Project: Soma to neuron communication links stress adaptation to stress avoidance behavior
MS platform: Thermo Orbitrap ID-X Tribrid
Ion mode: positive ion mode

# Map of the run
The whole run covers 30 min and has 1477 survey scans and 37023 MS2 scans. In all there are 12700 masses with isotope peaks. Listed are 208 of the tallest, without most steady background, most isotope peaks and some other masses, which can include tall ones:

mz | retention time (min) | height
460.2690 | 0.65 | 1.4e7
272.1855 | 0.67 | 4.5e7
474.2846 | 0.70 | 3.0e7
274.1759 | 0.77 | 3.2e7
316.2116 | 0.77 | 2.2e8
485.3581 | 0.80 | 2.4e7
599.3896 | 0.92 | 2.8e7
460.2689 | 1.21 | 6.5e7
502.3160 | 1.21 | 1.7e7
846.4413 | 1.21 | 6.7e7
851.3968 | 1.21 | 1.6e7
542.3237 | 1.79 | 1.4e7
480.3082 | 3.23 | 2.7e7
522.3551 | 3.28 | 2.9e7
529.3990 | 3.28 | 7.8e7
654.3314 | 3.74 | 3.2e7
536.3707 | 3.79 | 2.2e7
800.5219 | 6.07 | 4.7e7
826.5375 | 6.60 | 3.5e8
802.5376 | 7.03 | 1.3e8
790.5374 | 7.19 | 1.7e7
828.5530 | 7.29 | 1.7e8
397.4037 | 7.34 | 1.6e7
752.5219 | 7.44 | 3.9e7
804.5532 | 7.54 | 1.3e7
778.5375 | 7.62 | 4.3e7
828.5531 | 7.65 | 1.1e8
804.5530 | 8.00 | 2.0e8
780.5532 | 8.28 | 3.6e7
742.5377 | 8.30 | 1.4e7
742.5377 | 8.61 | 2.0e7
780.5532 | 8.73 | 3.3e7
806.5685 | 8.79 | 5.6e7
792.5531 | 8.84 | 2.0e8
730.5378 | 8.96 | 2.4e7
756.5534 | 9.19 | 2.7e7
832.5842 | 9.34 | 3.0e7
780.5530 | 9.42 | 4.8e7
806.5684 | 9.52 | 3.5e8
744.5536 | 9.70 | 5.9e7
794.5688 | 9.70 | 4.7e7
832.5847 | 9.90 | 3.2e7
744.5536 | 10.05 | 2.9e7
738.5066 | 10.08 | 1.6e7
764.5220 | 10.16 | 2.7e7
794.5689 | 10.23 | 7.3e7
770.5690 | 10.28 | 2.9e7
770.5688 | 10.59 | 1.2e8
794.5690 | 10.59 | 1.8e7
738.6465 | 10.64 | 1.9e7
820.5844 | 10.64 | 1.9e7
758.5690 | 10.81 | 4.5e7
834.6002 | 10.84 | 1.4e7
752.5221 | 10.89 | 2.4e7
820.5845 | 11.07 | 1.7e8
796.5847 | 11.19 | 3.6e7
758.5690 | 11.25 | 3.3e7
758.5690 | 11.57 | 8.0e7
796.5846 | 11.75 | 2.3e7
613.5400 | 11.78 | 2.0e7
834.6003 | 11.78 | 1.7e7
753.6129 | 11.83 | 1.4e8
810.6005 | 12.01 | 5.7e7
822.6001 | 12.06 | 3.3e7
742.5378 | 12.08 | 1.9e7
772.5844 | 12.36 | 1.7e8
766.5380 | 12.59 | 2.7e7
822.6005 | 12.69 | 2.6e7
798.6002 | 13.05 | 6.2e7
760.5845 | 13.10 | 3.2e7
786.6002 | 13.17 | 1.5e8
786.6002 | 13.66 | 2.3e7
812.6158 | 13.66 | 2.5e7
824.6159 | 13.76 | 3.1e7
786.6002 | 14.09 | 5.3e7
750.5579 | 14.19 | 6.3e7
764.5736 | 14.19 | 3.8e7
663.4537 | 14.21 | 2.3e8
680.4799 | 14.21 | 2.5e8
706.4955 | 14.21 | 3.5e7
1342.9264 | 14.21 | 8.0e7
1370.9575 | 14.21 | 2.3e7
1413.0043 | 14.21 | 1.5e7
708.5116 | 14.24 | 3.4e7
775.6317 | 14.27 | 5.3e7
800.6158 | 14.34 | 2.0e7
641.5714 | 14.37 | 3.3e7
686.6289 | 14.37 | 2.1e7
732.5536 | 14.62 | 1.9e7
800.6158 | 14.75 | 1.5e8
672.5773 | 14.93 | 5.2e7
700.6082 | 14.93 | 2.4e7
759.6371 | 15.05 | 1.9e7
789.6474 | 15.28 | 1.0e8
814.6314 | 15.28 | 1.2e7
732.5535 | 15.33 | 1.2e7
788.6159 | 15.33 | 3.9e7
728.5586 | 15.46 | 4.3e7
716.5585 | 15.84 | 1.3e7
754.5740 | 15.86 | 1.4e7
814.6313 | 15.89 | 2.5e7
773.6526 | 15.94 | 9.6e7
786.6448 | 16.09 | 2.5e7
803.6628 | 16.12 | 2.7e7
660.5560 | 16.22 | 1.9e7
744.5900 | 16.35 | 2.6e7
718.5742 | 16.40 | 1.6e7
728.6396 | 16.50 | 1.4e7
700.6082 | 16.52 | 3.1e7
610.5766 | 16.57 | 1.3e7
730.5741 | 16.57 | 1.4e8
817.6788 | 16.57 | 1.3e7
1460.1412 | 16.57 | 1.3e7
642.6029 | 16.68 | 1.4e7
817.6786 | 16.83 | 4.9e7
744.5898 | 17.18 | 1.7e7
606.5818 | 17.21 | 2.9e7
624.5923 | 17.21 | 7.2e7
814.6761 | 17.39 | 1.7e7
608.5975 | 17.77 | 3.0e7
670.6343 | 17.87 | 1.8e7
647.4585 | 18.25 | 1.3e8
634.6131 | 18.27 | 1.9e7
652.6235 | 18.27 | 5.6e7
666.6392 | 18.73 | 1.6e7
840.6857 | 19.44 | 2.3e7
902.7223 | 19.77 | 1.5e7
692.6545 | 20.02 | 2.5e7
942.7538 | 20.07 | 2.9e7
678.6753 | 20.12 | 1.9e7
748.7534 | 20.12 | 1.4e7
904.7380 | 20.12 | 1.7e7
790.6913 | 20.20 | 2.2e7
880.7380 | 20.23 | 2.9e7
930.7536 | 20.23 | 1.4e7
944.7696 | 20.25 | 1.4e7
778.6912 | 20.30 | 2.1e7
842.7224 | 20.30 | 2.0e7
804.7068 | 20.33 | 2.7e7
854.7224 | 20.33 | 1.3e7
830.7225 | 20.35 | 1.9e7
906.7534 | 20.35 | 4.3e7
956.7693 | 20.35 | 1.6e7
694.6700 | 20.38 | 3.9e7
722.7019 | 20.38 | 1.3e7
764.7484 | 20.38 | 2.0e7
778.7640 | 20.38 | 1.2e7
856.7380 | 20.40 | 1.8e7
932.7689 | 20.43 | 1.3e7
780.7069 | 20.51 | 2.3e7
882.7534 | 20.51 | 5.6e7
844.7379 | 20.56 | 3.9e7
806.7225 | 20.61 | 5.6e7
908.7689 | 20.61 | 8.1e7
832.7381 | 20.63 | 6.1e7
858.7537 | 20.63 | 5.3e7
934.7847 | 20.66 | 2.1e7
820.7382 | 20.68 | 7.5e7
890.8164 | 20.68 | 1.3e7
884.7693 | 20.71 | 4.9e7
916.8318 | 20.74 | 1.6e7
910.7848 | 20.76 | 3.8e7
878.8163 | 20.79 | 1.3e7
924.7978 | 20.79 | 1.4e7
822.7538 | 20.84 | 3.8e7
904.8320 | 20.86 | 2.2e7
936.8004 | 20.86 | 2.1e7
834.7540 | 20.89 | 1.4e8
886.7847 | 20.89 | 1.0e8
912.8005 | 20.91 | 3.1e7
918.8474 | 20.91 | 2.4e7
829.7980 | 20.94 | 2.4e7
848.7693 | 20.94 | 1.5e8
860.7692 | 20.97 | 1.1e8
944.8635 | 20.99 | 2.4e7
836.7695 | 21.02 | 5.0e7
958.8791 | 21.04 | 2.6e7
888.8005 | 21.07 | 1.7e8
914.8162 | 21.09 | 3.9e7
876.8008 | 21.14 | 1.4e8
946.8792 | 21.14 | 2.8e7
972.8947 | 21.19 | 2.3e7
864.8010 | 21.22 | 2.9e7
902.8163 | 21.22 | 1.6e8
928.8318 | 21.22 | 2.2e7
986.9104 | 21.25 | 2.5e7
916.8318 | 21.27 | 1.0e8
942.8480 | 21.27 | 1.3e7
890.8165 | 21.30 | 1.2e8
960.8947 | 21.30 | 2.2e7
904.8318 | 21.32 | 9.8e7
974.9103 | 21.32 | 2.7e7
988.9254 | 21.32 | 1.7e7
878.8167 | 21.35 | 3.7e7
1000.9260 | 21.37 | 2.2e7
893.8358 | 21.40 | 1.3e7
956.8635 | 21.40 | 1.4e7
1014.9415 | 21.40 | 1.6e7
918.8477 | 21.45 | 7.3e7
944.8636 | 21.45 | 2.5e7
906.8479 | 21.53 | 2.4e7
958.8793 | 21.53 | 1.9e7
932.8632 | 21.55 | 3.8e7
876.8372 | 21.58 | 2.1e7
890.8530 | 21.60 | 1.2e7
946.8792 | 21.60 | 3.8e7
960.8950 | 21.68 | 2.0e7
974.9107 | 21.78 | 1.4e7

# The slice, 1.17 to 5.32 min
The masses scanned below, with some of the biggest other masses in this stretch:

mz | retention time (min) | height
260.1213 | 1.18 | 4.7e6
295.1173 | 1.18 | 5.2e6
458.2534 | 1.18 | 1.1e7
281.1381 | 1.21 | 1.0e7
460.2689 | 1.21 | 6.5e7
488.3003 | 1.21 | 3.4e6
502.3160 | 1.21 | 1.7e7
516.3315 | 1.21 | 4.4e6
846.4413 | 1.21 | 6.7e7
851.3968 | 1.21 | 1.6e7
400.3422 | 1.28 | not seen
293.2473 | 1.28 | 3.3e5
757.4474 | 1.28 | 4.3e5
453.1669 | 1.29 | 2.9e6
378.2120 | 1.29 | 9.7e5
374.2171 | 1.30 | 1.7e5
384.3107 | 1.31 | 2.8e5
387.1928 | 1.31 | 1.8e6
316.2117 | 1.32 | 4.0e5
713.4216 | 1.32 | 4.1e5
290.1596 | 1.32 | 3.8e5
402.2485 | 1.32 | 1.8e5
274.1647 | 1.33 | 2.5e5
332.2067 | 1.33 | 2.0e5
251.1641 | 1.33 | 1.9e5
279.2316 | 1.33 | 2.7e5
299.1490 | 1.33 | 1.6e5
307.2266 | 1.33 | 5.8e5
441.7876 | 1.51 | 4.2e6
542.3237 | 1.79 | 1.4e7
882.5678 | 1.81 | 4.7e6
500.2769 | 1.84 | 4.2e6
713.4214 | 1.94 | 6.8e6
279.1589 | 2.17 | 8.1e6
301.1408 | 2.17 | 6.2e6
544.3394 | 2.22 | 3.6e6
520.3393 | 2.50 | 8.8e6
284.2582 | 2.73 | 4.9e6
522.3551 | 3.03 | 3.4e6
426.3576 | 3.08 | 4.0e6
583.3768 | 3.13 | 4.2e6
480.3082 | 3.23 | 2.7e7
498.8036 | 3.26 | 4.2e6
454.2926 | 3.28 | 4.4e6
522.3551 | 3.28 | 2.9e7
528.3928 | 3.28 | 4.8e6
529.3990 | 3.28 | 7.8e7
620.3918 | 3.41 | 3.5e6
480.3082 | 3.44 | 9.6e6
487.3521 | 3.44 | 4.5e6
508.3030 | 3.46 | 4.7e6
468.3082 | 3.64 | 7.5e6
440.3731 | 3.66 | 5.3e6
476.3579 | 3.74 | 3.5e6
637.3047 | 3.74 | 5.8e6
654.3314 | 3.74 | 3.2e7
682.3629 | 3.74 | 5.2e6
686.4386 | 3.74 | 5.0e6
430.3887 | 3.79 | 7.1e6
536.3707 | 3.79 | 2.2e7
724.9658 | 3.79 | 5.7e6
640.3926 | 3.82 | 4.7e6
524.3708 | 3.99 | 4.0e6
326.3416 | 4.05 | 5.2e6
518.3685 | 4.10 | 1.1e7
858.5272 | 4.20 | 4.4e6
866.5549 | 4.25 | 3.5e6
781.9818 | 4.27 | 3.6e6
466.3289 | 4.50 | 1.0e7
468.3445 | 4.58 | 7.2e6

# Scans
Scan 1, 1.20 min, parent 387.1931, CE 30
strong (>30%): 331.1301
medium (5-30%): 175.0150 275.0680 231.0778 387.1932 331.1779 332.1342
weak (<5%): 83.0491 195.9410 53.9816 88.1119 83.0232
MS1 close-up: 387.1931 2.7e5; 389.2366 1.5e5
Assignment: Mass differences fit C4H8 to 331.1301. Tentative formulas, best first: C19H32O6P+, score 0.50. If right, neutral C19H31O6P, [M+H]+. Under C19H32O6P+: assigned ions: 331.1301 C15H24O6P+, 275.0680 C11H16O6P+, 231.0778 C10H16O4P+, 175.0150 C6H8O4P+, 83.0491 C5H7O+. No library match.

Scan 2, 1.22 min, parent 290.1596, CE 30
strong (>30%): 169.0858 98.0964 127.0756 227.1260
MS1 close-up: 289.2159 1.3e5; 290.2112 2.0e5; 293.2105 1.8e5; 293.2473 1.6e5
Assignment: Ion formula probably C13H24NO6+.
Possible structures for C13H23NO6 [M+H]+ (probability): diethyl 2-[(2S)-4-methyl-1-nitropentan-2-yl]propanedioate, CCOC(=O)C(C(=O)OCC)C(CC(C)C)C[N+](=O)[O-]: 0.18; none of these: 0.82
Peak formulas, by exact mass: 169.0858 C9H13O3+; 127.0756 C7H11O2+; 98.0964 C6H12N+

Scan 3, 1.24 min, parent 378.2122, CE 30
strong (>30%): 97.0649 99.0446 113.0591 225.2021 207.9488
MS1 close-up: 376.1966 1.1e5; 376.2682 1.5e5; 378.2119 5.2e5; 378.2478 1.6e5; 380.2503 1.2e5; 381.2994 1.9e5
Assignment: Likely formula C17H28O8 ([M+NH4]+, ion C17H32NO8+). This scan alone may not settle the call.
Possible structures for C17H28O8 [M+NH4]+ (probability): C(OCC(COCC1CO1)(COCC1CO1)COCC1CO1)C1CO1: 0.34; CCC(=O)OCC(COC(=O)CC)(COC(=O)CC)COC(=O)CC: 0.05; none of these: 0.61
Peak formulas, by exact mass: 113.0591 C6H9O2+; 99.0446 C5H7O2+; 97.0649 C6H9O+

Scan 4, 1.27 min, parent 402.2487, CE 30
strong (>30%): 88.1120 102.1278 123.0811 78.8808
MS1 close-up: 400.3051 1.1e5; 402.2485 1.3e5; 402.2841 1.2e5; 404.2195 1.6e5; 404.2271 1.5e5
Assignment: Ion formula probably C20H36NO7+. This ion alone may not settle the call.
Peak formulas, by exact mass: 123.0811 C8H11O+; 102.1278 C6H16N+; 88.1120 C5H14N+

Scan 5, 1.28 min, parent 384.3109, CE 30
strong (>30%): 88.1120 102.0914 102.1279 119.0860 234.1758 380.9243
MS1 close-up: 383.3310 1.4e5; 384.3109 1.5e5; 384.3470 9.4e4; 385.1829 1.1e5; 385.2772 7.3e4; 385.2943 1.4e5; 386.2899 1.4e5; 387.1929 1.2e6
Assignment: Ion formula probably C22H42NO4+. This scan alone may not settle the call.
Peak formulas, by exact mass: 119.0860 C9H11+; 102.1279 C6H16N+; 102.0914 C5H12NO+; 88.1120 C5H14N+

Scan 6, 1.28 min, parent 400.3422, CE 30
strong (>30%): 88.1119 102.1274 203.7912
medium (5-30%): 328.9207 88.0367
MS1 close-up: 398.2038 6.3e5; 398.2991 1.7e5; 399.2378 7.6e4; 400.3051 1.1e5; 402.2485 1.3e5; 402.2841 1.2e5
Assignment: Composition C23H46NO4+; not identified further.
Peak formulas, by exact mass: 102.1274 C6H16N+; 88.1119 C5H14N+

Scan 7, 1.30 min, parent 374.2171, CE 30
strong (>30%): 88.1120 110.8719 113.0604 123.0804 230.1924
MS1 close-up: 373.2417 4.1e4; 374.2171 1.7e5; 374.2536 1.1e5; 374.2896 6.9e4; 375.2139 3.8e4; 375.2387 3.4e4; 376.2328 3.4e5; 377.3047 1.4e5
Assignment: Ion formula probably C18H32NO7+. This scan alone may not settle the call. The spectrum may be mixed.
Peak formulas, by exact mass: 123.0804 C8H11O+; 113.0604 C6H9O2+; 88.1120 C5H14N+

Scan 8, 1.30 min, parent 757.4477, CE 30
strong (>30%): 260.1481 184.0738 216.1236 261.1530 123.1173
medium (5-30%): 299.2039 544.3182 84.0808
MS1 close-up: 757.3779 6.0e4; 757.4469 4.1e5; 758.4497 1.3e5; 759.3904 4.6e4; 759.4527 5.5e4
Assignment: Low-mass fragments fit 84.0808 C5H10N+. No confident formula. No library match.

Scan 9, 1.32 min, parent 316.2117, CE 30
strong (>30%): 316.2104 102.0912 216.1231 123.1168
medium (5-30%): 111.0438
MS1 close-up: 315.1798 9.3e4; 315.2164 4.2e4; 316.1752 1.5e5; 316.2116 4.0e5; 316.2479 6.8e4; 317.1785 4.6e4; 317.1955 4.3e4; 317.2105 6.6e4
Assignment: Likely formula C16H29NO5 ([M+H]+, ion C16H30NO5+).
Possible structures for C16H29NO5 [M+H]+ (probability): COC(=O)CCC(=O)OCCN1C(C)(C)CC(O)CC1(C)C: 0.45; none of these: 0.55
Peak formulas, by exact mass: 316.2104 C16H30NO5+ precursor; 216.1231 C10H18NO4+; 123.1168 C9H15+; 111.0438 C6H7O2+; 102.0912 C5H12NO+

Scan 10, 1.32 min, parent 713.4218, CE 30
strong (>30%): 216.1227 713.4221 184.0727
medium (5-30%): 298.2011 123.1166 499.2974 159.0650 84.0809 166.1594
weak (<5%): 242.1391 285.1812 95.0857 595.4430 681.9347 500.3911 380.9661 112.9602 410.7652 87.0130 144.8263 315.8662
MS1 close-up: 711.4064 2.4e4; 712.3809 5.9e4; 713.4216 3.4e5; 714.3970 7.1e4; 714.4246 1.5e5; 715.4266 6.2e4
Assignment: Low-mass fragments fit 159.0650 C7H11O4+, 123.1166 C9H15+, 84.0809 C5H10N+. No confident formula. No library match.

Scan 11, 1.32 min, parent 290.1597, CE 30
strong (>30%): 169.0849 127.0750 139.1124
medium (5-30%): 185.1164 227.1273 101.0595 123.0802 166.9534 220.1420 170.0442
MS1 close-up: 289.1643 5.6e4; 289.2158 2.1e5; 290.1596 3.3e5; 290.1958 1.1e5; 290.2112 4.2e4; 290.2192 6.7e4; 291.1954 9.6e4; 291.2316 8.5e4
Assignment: Composition C13H24NO6+; not identified further.
Peak formulas, by exact mass: 227.1273 C12H19O4+; 185.1164 C10H17O3+; 169.0849 C9H13O3+; 139.1124 C9H15O+; 127.0750 C7H11O2+; 123.0802 C8H11O+; 101.0595 C5H9O2+

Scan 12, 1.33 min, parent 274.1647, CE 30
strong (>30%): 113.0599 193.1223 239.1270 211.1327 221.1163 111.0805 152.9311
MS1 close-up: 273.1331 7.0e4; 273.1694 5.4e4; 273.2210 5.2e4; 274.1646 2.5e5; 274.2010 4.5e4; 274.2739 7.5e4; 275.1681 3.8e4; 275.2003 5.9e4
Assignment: Likely formula C13H20O5 ([M+NH4]+, ion C13H24NO5+).
Peak formulas, by exact mass: 239.1270 C13H19O4+; 221.1163 C13H17O3+; 211.1327 C12H19O3+; 193.1223 C12H17O2+; 113.0599 C6H9O2+; 111.0805 C7H11O+

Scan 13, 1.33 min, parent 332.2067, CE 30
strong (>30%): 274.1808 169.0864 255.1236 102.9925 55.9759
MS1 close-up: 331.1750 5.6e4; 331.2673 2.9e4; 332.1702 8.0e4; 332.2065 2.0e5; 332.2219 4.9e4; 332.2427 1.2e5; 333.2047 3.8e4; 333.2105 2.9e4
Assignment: Ion formula probably C16H30NO6+. This scan alone may not settle the call. Some main peaks are unassigned, so the spectrum may be mixed. The spectrum may be mixed.

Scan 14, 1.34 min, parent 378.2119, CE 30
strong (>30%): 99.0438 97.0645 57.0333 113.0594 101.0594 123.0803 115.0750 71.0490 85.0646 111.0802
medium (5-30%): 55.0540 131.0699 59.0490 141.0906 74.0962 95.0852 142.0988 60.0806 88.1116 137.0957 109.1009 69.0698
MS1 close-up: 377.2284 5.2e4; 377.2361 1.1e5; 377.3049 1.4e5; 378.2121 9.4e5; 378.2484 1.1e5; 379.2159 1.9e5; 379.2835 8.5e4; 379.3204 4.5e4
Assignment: Ion formula probably C17H32NO8+.
Peak formulas, by exact mass: 141.0906 C8H13O2+; 137.0957 C9H13O+; 131.0699 C6H11O3+; 123.0803 C8H11O+; 115.0750 C6H11O2+; 113.0594 C6H9O2+; 111.0802 C7H11O+; 109.1009 C8H13+; 101.0594 C5H9O2+; 99.0438 C5H7O2+; 97.0645 C6H9O+; 95.0852 C7H11+; 88.1116 C5H14N+; 85.0646 C5H9O+; 74.0962 C4H12N+; 71.0490 C4H7O+; 69.0698 C5H9+; 60.0806 C3H10N+; 59.0490 C3H7O+; 57.0333 C3H5O+; 55.0540 C4H7+

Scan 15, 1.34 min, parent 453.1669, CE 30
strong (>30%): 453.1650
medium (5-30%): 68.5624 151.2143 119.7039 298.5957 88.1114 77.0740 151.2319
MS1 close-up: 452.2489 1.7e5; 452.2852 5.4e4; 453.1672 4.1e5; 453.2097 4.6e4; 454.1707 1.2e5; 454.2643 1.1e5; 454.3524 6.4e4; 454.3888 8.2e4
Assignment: Ion formula probably C24H30KO6+. This ion alone may not settle the call. Some main peaks are unassigned, so the spectrum may be mixed.

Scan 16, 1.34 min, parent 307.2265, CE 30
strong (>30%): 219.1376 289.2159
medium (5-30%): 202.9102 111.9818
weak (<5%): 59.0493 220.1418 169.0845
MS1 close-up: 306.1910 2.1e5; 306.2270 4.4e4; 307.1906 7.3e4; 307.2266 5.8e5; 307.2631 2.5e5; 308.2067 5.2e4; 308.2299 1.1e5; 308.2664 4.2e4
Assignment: Likely formula C19H30O3 ([M+H]+, ion C19H31O3+).
Peak formulas, by exact mass: 289.2159 C19H29O2+; 219.1376 C14H19O2+; 59.0493 C3H7O+

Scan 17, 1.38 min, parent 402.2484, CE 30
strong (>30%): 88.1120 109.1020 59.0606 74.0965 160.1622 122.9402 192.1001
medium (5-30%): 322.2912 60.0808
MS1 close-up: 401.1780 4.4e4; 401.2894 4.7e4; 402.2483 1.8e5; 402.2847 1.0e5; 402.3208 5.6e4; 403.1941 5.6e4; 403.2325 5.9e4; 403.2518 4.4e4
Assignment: Ion formula probably C20H36NO7+. This ion alone may not settle the call. The spectrum may be mixed.

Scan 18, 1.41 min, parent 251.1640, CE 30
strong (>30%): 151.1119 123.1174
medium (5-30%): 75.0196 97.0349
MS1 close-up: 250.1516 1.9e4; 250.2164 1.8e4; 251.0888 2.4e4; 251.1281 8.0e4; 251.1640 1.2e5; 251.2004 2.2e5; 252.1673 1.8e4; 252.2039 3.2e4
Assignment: Composition C15H23O3+; not identified further.
Peak formulas, by exact mass: 151.1119 C10H15O+; 123.1174 C9H15+

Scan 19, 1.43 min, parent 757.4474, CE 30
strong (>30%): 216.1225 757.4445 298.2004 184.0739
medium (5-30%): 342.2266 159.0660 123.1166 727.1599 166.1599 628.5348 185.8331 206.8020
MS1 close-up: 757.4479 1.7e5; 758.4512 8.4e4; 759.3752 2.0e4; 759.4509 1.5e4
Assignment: Low-mass fragments fit 159.0660 C8H7N4+, 123.1166 C9H15+. No confident formula. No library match.

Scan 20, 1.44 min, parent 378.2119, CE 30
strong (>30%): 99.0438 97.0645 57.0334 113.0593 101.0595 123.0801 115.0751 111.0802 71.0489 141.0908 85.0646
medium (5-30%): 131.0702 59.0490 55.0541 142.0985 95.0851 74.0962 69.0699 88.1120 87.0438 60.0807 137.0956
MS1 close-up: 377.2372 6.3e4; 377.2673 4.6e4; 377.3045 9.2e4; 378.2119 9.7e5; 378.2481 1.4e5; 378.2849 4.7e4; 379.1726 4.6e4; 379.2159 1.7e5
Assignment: Ion formula probably C17H32NO8+.
Peak formulas, by exact mass: 141.0908 C8H13O2+; 137.0956 C9H13O+; 131.0702 C6H11O3+; 123.0801 C8H11O+; 115.0751 C6H11O2+; 113.0593 C6H9O2+; 111.0802 C7H11O+; 101.0595 C5H9O2+; 99.0438 C5H7O2+; 97.0645 C6H9O+; 95.0851 C7H11+; 88.1120 C5H14N+; 87.0438 C4H7O2+; 85.0646 C5H9O+; 74.0962 C4H12N+; 71.0489 C4H7O+; 69.0699 C5H9+; 60.0807 C3H10N+; 59.0490 C3H7O+; 57.0334 C3H5O+; 55.0541 C4H7+

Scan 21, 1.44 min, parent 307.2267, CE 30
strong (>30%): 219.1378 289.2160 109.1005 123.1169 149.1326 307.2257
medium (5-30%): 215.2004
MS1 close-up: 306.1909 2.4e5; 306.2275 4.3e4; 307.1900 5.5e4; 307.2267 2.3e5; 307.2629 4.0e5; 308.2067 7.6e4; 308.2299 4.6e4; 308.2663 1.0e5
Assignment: Likely formula C19H30O3 ([M+H]+, ion C19H31O3+). The spectrum may be mixed.
Peak formulas, by exact mass: 307.2257 C19H31O3+ precursor; 289.2160 C19H29O2+; 219.1378 C14H19O2+; 215.2004 C13H27O2+; 149.1326 C11H17+; 123.1169 C9H15+; 109.1005 C8H13+

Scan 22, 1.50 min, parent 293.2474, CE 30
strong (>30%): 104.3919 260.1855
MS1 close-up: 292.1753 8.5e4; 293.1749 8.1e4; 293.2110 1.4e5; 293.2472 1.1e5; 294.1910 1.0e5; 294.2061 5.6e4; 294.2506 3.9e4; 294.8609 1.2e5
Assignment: Ion formula probably C19H33O2+. This scan alone may not settle the call. Some main peaks are unassigned, so the spectrum may be mixed. The spectrum may be mixed.

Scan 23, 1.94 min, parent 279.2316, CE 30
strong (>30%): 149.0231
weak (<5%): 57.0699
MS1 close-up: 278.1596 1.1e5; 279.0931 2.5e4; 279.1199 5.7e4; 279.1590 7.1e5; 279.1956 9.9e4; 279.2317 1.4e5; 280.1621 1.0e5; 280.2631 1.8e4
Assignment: Composition C18H31O2+; not identified further. This scan alone may not settle the call. Some main peaks are unassigned, so the spectrum may be mixed. The spectrum may be mixed.

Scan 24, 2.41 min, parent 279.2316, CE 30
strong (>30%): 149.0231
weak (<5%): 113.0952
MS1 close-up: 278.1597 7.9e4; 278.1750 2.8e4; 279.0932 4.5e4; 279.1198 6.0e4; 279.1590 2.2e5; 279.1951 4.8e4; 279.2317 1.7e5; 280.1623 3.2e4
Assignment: Composition C18H31O2+; not identified further. This scan alone may not settle the call. Some main peaks are unassigned, so the spectrum may be mixed. The spectrum may be mixed.

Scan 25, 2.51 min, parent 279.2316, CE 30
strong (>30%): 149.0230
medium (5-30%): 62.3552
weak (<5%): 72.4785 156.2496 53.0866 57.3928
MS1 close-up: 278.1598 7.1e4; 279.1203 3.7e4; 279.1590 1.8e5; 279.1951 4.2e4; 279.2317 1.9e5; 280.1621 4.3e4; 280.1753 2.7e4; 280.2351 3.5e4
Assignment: Composition C18H31O2+; not identified further. This scan alone may not settle the call. Some main peaks are unassigned, so the spectrum may be mixed. The spectrum may be mixed.

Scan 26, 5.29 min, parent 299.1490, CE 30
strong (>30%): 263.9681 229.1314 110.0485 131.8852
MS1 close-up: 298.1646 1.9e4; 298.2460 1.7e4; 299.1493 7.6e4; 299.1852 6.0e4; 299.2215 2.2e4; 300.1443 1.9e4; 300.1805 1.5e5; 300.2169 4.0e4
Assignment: Ion formula probably C15H23O6+. This ion alone may not settle the call. Some main peaks are unassigned, so the spectrum may be mixed. The spectrum may be mixed.

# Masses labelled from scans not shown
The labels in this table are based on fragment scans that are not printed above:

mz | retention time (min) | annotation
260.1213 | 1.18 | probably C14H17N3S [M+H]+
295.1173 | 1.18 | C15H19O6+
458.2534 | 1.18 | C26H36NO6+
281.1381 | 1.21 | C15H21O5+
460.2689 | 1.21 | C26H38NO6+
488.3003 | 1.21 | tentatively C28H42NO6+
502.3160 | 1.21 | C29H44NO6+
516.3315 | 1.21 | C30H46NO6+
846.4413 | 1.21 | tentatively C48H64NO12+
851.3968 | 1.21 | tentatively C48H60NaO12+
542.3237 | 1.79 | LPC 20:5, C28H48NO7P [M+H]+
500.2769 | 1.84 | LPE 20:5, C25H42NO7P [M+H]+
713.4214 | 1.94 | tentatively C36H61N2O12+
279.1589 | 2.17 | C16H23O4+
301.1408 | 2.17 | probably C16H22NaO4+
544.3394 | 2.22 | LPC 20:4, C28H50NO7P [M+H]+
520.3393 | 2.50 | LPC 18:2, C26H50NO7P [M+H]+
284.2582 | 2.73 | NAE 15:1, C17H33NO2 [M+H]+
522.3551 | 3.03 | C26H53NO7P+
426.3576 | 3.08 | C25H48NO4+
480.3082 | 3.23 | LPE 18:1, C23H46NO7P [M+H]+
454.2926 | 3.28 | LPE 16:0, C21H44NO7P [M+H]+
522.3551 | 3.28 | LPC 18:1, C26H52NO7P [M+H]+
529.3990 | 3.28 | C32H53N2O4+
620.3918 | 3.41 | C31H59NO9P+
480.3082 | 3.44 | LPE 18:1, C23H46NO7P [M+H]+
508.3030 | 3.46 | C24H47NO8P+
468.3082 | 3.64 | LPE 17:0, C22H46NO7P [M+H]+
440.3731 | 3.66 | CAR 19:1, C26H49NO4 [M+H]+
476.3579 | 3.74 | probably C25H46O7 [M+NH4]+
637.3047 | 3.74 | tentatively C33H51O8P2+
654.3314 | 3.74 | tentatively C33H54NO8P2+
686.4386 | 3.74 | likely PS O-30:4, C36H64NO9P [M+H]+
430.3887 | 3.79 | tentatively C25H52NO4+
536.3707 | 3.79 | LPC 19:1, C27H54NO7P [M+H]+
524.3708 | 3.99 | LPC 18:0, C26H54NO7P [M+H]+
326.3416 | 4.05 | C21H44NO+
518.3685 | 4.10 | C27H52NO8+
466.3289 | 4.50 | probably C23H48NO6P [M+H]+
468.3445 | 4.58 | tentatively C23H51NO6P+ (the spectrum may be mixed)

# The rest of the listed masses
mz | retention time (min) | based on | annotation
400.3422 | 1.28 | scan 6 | C23H46NO4+ (not in the survey scan, so doubtful)
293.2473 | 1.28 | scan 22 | tentatively C19H33O2+ (the spectrum may be mixed)
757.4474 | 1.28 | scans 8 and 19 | unknown
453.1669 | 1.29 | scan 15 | tentatively C24H30KO6+ (the spectrum may be mixed)
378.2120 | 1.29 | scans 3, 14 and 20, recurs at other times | probably C17H28O8 [M+NH4]+ (perhaps background, or a peak's tail)
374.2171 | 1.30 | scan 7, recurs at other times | tentatively C18H32NO7+ (the spectrum may be mixed) (perhaps background, or a peak's tail)
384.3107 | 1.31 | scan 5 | tentatively C22H42NO4+
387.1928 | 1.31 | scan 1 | unknown
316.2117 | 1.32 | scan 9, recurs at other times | probably C16H29NO5 [M+H]+ (perhaps background, or a peak's tail)
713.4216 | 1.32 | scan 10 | unknown
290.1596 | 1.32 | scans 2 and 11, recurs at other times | tentatively C13H24NO6+ (perhaps background, or a peak's tail)
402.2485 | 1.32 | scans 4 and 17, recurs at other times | tentatively C20H36NO7+ (perhaps background, or a peak's tail)
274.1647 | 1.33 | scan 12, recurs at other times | probably C13H20O5 [M+NH4]+ (perhaps background, or a peak's tail)
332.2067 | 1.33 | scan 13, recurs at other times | tentatively C16H30NO6+ (the spectrum may be mixed) (perhaps background, or a peak's tail)
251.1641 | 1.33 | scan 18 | C15H23O3+
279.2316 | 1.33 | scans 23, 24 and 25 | probably C18H31O2+ (the spectrum may be mixed)
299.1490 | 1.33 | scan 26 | tentatively C15H23O6+ (the spectrum may be mixed)
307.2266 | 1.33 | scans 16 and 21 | probably C19H30O3 [M+H]+
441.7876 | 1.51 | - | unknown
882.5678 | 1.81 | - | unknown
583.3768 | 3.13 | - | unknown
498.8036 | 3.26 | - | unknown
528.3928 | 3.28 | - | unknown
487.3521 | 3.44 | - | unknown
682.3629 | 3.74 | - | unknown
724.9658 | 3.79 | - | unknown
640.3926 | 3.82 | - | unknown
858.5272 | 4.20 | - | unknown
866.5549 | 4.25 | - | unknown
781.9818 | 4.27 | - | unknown